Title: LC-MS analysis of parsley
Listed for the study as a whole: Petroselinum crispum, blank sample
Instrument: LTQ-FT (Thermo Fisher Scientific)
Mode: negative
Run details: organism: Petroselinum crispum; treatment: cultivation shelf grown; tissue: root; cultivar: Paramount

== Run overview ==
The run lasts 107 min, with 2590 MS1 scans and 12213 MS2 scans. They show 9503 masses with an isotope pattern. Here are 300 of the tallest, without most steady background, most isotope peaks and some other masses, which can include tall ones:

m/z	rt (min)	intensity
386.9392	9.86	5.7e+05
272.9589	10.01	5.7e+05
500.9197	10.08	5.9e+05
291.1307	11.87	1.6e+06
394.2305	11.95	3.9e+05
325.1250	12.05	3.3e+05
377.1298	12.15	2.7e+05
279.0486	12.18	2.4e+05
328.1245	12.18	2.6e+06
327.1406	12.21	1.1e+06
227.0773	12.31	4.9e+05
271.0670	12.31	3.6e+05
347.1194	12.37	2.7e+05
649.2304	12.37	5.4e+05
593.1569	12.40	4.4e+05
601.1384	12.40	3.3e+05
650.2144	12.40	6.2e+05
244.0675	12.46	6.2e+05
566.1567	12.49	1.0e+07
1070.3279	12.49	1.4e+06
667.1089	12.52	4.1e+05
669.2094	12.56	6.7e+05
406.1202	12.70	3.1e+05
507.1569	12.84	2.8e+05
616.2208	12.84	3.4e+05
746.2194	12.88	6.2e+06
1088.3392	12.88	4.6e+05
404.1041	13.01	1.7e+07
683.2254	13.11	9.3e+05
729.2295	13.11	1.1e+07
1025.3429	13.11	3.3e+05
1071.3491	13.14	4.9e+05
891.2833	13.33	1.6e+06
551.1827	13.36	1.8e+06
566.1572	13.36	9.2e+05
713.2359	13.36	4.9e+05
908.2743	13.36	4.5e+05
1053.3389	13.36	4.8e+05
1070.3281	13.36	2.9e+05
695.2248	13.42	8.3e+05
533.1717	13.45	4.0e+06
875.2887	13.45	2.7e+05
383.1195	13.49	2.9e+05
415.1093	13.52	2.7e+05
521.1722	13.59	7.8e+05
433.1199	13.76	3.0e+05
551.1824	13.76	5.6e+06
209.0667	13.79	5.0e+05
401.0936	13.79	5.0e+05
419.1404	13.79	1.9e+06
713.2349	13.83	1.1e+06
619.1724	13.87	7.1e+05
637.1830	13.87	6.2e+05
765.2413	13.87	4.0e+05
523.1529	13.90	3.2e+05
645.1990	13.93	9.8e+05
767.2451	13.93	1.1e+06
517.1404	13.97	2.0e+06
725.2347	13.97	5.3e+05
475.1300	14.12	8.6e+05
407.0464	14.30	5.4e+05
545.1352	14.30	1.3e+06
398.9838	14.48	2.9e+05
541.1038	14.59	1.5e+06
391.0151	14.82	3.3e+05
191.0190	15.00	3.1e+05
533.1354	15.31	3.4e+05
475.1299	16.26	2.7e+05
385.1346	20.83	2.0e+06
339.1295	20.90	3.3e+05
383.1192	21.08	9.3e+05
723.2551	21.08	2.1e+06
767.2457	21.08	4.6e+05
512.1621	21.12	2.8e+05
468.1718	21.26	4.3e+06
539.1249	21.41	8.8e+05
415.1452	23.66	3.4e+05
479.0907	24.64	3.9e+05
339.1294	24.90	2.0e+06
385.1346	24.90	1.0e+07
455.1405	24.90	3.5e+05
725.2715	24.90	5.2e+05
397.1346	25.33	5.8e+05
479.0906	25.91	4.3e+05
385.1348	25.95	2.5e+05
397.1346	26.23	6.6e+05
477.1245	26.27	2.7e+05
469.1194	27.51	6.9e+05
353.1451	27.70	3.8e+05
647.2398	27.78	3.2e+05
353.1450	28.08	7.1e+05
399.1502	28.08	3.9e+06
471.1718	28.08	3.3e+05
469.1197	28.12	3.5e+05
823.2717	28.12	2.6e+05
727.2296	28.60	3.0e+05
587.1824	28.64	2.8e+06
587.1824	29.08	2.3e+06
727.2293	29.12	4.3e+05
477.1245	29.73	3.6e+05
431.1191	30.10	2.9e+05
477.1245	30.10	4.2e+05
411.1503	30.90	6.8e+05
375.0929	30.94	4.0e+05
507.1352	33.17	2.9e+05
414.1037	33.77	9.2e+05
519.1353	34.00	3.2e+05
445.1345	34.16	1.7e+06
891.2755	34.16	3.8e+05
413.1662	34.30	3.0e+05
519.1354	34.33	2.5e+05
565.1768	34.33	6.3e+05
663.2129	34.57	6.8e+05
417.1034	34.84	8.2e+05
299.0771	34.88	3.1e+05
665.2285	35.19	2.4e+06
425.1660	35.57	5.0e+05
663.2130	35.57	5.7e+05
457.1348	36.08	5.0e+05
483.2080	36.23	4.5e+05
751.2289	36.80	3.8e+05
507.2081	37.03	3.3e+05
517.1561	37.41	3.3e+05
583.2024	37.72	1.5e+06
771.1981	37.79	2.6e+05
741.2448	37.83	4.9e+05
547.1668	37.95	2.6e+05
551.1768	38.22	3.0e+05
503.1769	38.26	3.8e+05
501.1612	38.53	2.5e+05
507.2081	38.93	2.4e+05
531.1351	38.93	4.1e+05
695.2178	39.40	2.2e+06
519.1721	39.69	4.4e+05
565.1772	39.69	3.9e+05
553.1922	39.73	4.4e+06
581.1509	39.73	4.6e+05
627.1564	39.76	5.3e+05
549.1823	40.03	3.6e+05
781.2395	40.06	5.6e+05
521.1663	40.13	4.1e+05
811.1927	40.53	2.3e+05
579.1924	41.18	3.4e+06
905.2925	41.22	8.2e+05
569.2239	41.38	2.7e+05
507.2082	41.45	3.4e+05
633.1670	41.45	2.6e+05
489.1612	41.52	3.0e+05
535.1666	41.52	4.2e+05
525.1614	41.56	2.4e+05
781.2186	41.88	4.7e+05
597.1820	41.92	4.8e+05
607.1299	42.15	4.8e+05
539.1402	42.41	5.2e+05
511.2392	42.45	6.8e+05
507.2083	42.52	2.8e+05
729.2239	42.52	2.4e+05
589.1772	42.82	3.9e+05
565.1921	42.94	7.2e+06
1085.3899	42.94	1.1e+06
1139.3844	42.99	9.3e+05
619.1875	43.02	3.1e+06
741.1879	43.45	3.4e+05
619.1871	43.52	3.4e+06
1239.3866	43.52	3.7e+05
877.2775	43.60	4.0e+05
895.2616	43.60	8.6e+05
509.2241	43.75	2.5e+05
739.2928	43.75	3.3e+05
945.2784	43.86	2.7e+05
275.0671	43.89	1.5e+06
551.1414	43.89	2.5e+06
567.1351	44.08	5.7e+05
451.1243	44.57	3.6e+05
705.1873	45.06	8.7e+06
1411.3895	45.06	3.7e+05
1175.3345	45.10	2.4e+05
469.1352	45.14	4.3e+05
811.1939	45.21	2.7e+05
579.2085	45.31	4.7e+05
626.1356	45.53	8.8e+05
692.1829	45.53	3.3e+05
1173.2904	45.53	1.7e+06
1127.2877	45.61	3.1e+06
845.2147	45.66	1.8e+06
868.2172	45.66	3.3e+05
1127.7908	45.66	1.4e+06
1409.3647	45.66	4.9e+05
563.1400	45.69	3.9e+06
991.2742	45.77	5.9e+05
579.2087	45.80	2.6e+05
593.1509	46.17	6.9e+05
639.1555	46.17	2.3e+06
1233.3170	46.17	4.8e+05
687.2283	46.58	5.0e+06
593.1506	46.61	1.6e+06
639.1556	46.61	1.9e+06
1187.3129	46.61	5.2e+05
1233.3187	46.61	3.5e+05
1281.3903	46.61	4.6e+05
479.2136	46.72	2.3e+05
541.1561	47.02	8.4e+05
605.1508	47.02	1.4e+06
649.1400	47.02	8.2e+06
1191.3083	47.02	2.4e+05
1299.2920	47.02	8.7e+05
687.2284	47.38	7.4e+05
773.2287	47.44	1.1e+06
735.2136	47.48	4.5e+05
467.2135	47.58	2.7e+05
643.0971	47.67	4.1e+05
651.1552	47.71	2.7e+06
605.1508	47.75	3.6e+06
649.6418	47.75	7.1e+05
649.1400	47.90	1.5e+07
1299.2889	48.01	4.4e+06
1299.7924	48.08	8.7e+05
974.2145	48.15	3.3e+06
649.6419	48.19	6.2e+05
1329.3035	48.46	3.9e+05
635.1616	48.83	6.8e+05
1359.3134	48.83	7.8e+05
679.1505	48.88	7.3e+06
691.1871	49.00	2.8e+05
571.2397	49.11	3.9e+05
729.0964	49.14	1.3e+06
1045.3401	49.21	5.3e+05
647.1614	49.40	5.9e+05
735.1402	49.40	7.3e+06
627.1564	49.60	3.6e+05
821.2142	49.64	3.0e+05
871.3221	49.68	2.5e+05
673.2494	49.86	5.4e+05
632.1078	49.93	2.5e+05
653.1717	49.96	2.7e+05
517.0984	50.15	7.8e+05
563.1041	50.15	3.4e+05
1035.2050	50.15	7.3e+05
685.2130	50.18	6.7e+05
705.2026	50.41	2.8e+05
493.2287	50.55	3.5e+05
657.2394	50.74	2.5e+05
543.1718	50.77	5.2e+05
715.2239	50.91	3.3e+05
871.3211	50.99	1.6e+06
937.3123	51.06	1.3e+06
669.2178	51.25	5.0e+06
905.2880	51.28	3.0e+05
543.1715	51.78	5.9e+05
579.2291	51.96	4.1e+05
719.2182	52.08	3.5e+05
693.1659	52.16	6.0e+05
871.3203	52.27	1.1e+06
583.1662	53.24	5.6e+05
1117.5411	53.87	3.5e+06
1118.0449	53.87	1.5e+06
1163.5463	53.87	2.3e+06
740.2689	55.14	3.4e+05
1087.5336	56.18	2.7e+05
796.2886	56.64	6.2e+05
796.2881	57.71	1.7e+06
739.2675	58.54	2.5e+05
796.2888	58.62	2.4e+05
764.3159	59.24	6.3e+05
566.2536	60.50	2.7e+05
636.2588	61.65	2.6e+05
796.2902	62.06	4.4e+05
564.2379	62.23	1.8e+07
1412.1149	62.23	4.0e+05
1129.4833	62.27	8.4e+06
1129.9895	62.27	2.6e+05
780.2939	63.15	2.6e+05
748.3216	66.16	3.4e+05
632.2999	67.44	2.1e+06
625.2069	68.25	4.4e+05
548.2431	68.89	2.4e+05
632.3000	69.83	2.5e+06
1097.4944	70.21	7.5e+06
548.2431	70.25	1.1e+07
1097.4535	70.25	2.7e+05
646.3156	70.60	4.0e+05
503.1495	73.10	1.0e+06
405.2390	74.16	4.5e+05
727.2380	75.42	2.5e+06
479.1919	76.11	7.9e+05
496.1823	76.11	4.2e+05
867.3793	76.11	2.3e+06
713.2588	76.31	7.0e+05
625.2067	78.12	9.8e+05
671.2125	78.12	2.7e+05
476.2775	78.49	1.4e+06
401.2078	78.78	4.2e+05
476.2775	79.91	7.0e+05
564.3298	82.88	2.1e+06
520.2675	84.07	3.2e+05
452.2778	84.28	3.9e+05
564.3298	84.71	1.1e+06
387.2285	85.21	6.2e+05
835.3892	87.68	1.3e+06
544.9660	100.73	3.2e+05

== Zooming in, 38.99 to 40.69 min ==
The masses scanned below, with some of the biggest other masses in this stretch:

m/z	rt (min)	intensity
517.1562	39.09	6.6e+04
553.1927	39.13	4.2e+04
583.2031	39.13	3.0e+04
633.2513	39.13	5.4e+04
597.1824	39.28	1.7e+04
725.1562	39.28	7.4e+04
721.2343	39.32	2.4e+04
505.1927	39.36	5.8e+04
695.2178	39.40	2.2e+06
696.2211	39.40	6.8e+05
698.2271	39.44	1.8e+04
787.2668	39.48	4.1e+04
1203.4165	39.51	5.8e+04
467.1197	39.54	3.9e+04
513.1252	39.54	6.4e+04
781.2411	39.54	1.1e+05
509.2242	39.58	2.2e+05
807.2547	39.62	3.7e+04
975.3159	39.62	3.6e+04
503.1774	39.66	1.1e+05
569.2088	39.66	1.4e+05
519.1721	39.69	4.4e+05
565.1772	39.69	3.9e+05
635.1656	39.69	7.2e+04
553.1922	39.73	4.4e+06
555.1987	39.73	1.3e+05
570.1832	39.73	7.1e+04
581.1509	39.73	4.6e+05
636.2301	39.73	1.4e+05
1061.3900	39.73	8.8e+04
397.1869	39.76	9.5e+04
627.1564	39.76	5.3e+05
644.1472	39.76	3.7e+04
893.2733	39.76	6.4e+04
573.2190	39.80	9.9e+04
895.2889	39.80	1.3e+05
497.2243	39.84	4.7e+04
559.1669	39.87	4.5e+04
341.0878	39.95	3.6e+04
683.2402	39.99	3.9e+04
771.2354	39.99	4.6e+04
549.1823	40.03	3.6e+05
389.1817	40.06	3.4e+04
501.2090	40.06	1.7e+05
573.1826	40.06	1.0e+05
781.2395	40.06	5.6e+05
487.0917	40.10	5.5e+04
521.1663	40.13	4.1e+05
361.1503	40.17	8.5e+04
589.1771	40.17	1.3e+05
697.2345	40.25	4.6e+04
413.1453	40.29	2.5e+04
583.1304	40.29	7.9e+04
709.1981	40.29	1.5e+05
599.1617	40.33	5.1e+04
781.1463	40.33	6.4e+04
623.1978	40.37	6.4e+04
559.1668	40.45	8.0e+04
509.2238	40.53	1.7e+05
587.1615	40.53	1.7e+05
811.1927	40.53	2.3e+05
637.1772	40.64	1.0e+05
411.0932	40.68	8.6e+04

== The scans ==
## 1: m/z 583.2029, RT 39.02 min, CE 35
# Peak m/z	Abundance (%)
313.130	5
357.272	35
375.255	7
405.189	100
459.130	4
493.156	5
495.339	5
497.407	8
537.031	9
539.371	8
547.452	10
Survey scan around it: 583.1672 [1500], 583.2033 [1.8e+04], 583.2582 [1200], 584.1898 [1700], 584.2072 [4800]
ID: Best ion formula, uncertain: C27H35O14-.

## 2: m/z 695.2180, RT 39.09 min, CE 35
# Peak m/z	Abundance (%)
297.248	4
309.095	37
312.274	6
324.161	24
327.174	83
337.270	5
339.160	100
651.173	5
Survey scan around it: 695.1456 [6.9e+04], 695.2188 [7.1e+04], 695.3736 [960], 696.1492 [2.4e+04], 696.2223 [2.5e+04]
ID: The ion is C32H39O17-. This scan alone may not settle the call. The spectrum may be mixed.

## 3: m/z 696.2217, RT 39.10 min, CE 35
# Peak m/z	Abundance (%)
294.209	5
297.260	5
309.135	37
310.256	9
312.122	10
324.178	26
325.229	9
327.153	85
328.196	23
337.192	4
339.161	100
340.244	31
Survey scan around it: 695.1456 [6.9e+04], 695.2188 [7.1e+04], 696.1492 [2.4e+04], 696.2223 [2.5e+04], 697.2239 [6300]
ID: C32H39O17-; most likely C32H40O17 as [M-H]-. No structure assigned. What was isolated is the M+1 isotope of that ion. Estimated probability 0.79. The spectrum may be mixed.

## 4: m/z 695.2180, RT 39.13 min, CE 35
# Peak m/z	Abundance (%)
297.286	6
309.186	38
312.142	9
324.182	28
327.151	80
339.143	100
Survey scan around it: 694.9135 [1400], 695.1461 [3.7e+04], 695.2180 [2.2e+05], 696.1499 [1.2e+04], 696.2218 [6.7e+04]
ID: The ion is C32H39O17-. This scan alone may not settle the call.

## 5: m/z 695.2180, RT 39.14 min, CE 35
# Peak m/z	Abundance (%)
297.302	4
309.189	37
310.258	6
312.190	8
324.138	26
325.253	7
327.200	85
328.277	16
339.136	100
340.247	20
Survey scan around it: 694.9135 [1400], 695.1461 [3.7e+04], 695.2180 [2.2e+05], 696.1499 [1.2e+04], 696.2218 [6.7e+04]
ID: The ion is C32H39O17-. This scan alone may not settle the call.

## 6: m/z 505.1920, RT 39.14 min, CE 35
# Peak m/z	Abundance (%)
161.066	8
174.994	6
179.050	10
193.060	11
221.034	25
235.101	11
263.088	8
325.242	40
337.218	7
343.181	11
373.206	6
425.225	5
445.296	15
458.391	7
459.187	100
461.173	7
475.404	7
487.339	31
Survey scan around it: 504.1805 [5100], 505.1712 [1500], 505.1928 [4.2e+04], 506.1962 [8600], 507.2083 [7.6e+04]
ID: Best ion formula, uncertain: C22H33O13-. This scan alone may not settle the call.

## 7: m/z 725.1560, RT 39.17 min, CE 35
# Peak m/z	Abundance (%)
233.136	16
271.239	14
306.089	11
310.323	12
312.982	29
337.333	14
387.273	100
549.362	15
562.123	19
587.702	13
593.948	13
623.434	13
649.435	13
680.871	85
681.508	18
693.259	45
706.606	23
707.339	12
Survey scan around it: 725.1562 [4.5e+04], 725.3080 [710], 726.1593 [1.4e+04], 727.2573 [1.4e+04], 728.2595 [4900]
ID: Best ion formula, uncertain: C31H33O20-. This scan alone may not settle the call. Some main peaks are unassigned, so the spectrum may be mixed.

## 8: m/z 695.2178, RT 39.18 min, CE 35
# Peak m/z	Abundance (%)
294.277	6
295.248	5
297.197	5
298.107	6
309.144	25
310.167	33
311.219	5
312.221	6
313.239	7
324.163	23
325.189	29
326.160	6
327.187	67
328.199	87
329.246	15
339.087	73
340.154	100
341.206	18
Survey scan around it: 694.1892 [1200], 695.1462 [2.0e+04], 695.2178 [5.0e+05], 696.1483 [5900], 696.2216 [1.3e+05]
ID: The ion is C32H39O17-. This scan alone may not settle the call. Some main peaks are unassigned, so the spectrum may be mixed.

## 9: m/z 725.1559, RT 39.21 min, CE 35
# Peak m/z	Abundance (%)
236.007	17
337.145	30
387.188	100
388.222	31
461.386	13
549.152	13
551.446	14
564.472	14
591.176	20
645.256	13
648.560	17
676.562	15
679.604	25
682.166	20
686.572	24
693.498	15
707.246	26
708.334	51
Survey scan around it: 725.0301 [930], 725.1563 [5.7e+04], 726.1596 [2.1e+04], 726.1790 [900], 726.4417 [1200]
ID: Best ion formula, uncertain: C31H33O20-. This scan alone may not settle the call. Some main peaks are unassigned, so the spectrum may be mixed.

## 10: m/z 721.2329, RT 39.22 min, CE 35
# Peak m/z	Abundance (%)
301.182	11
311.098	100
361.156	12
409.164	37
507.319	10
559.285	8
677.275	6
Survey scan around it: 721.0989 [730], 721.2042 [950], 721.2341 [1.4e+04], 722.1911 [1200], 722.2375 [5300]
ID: Best ion formula, uncertain: C34H41O17-. Estimated probability 0.53.
Fragment ions: 301.182: C19H25O3- | 311.098: C11H19O10- | 409.164: C24H25O6-

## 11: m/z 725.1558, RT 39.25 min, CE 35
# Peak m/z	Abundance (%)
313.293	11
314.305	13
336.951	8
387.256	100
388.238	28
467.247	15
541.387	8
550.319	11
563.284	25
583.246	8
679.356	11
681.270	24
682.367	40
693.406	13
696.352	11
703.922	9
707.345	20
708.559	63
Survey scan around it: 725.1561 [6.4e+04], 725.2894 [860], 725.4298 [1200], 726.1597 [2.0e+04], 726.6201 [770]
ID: Best ion formula, uncertain: C31H33O20-. This scan alone may not settle the call. Some main peaks are unassigned, so the spectrum may be mixed.

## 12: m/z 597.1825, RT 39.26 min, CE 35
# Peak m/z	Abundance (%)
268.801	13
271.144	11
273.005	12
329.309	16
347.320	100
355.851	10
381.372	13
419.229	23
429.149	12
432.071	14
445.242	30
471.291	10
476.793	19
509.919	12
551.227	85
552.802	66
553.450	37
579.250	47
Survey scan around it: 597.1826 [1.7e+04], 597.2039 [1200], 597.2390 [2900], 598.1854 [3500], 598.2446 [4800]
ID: Best ion formula, uncertain: C27H33O15-. This ion alone may not settle the call. Some main peaks are unassigned, so the spectrum may be mixed.

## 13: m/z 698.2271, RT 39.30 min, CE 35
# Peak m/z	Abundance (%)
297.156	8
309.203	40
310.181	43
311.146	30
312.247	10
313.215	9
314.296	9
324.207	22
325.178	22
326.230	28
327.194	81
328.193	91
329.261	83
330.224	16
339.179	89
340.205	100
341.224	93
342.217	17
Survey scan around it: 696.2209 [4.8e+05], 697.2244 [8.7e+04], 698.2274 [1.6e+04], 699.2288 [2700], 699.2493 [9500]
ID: No confident match or formula.

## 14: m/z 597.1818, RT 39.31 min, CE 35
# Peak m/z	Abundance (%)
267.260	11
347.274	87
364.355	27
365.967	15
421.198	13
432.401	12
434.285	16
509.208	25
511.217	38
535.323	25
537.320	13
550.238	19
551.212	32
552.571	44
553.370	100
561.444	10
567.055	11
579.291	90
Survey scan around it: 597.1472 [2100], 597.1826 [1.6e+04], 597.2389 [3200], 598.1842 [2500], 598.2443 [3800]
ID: Best ion formula, uncertain: C27H33O15-. This ion alone may not settle the call. Some main peaks are unassigned, so the spectrum may be mixed.

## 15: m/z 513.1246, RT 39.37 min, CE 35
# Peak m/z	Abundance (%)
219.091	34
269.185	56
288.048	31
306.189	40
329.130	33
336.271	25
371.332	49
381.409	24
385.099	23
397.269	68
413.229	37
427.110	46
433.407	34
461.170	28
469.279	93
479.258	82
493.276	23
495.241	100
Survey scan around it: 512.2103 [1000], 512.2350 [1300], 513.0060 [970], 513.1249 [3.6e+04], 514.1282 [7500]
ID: Best ion formula, uncertain: C22H25O14-. This ion alone may not settle the call. Some main peaks are unassigned, so the spectrum may be mixed.

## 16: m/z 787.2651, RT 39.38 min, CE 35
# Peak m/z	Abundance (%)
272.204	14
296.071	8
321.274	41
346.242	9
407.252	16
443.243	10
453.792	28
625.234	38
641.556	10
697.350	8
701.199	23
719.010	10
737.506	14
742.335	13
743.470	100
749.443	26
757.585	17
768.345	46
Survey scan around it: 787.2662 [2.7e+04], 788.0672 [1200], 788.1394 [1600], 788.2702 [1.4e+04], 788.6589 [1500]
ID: Best ion formula, uncertain: C35H47O20-. This scan alone may not settle the call. Some main peaks are unassigned, so the spectrum may be mixed.

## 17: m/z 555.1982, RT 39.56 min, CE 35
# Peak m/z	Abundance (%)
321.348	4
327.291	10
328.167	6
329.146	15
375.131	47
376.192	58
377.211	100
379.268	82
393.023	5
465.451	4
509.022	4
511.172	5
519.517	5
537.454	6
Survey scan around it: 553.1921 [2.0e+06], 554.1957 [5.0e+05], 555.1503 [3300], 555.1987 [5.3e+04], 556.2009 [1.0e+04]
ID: Best ion formula, uncertain: C26H33O13-. What was isolated is the M+2 isotope of that ion. Estimated probability 0.76.

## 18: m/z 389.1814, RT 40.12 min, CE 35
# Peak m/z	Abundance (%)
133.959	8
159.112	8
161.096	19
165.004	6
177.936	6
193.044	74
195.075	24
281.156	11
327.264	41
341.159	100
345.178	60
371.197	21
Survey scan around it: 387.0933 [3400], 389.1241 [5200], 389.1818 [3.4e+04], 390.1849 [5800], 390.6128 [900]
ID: Best ion formula, uncertain: C18H29O9-. Some main peaks are unassigned, so the spectrum may be mixed.

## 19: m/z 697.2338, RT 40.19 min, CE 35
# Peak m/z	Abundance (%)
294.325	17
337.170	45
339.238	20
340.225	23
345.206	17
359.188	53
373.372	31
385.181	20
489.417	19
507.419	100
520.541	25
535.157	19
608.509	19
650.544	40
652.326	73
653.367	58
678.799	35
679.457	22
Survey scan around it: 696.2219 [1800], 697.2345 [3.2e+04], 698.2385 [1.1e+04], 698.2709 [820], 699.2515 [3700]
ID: Best ion formula, uncertain: C32H41O17-. Some main peaks are unassigned, so the spectrum may be mixed.

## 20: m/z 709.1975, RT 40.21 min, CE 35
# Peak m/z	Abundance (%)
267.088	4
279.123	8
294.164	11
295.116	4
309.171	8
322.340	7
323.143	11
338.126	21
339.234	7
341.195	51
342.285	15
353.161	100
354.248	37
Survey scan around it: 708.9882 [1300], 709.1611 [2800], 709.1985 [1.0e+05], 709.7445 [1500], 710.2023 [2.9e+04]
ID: Best ion formula, uncertain: C32H37O18-. This scan alone may not settle the call.

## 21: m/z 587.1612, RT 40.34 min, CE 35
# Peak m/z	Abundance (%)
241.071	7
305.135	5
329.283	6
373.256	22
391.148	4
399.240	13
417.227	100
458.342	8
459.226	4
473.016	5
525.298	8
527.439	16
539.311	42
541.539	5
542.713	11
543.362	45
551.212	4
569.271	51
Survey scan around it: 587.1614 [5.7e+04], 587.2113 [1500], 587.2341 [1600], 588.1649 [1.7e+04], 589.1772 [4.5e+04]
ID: Best ion formula, uncertain: C25H31O16-. Some main peaks are unassigned, so the spectrum may be mixed.

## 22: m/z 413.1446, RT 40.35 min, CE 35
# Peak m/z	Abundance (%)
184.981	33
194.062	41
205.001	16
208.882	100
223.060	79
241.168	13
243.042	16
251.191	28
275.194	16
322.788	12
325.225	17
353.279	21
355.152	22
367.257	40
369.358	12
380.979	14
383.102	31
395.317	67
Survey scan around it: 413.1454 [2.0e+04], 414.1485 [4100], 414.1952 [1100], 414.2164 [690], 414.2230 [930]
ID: Best ion formula, uncertain: C19H25O10-. Some main peaks are unassigned, so the spectrum may be mixed.

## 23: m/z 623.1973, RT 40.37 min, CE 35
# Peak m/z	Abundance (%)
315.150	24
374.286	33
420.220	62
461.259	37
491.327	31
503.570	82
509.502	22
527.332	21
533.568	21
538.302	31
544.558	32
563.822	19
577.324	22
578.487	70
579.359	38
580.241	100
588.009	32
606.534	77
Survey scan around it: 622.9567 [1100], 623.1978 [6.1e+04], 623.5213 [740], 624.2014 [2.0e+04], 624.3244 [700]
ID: Best ion formula, uncertain: C29H35O15-. Some main peaks are unassigned, so the spectrum may be mixed.

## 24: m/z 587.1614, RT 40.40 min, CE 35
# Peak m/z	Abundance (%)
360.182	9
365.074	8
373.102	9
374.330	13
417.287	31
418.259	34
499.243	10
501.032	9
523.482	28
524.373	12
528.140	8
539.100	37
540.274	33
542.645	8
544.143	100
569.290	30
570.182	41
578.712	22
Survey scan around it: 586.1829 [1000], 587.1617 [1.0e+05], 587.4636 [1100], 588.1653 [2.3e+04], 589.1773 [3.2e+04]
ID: Best ion formula, uncertain: C25H31O16-. Some main peaks are unassigned, so the spectrum may be mixed.

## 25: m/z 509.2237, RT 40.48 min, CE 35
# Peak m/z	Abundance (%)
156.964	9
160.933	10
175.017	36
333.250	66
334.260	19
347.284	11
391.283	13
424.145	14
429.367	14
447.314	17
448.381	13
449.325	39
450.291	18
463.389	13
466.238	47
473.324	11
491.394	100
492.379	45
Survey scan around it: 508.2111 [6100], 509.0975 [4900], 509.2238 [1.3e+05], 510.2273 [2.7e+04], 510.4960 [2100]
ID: The ion is C22H37O13-. This scan alone may not settle the call. Some main peaks are unassigned, so the spectrum may be mixed.

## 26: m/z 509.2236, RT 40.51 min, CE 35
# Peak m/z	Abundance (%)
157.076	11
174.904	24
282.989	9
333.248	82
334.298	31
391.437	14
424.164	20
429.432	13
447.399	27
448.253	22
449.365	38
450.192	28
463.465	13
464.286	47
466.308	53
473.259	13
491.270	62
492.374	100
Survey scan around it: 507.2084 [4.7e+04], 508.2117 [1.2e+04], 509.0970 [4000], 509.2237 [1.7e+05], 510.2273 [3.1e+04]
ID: The ion is C22H37O13-. This scan alone may not settle the call. Some main peaks are unassigned, so the spectrum may be mixed.

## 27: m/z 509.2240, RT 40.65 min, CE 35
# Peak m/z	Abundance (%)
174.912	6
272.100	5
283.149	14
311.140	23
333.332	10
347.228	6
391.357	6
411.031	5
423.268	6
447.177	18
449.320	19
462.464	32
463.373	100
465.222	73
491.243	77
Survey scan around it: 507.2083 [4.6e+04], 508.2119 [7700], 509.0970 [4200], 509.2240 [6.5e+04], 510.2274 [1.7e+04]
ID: Best ion formula, uncertain: C22H37O13-. This scan alone may not settle the call. Some main peaks are unassigned, so the spectrum may be mixed.

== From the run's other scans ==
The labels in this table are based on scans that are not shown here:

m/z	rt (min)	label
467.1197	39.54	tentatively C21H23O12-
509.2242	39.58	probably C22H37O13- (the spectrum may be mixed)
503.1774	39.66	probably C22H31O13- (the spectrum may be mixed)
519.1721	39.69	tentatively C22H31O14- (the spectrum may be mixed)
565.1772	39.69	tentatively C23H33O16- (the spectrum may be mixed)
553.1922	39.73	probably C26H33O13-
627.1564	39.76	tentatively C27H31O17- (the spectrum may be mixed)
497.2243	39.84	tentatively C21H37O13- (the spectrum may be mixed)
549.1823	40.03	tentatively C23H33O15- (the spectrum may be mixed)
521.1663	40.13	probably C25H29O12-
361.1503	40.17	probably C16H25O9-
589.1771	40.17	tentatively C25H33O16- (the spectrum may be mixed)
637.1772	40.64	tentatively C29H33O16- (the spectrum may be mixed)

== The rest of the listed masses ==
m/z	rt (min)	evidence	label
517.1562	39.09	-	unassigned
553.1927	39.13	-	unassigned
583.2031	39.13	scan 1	tentatively C27H35O14-
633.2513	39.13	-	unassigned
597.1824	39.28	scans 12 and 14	tentatively C27H33O15- (the spectrum may be mixed)
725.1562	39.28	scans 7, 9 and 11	tentatively C31H33O20- (the spectrum may be mixed)
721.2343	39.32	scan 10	tentatively C34H41O17-
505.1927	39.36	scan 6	tentatively C22H33O13-
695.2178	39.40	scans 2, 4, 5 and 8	probably C32H39O17- (the spectrum may be mixed)
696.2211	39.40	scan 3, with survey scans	probably an isotope peak of 695.2178
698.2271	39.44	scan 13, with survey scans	probably an isotope peak of 695.2178
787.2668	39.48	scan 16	tentatively C35H47O20- (the spectrum may be mixed)
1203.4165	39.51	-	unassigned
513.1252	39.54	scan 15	tentatively C22H25O14- (the spectrum may be mixed)
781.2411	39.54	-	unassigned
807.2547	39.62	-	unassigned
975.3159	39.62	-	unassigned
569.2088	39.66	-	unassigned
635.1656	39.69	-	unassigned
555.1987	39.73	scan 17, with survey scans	probably an isotope peak of 553.1922
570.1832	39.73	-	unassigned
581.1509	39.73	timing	probably [M-H]- of the molecule that gives 627.1564 (tentatively C26H30O15)
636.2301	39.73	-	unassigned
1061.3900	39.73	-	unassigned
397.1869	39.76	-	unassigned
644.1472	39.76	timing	probably [M+NO3]- of the molecule that gives 627.1564 (tentatively C26H30O15)
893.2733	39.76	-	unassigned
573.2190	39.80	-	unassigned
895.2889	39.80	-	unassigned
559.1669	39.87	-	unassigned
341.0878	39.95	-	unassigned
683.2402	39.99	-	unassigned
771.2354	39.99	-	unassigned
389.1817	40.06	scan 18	tentatively C18H29O9- (the spectrum may be mixed)
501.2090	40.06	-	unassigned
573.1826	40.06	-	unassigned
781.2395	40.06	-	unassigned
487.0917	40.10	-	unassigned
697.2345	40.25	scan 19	tentatively C32H41O17- (the spectrum may be mixed)
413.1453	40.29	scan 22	tentatively C19H25O10- (the spectrum may be mixed)
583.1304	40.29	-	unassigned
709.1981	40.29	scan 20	tentatively C32H37O18-
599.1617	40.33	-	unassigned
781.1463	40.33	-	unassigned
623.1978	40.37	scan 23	tentatively C29H35O15- (the spectrum may be mixed)
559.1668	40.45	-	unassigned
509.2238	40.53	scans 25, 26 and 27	probably C22H37O13- (the spectrum may be mixed)
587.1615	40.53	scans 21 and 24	tentatively C25H31O16- (the spectrum may be mixed)
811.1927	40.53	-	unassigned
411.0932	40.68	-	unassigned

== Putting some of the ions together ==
- At 39.76 min, 3 masses probably come from one molecule, C26H30O15: 627.1564 [M+HCOO]-, 581.1509 [M-H]- and 644.1472 [M+NO3]-.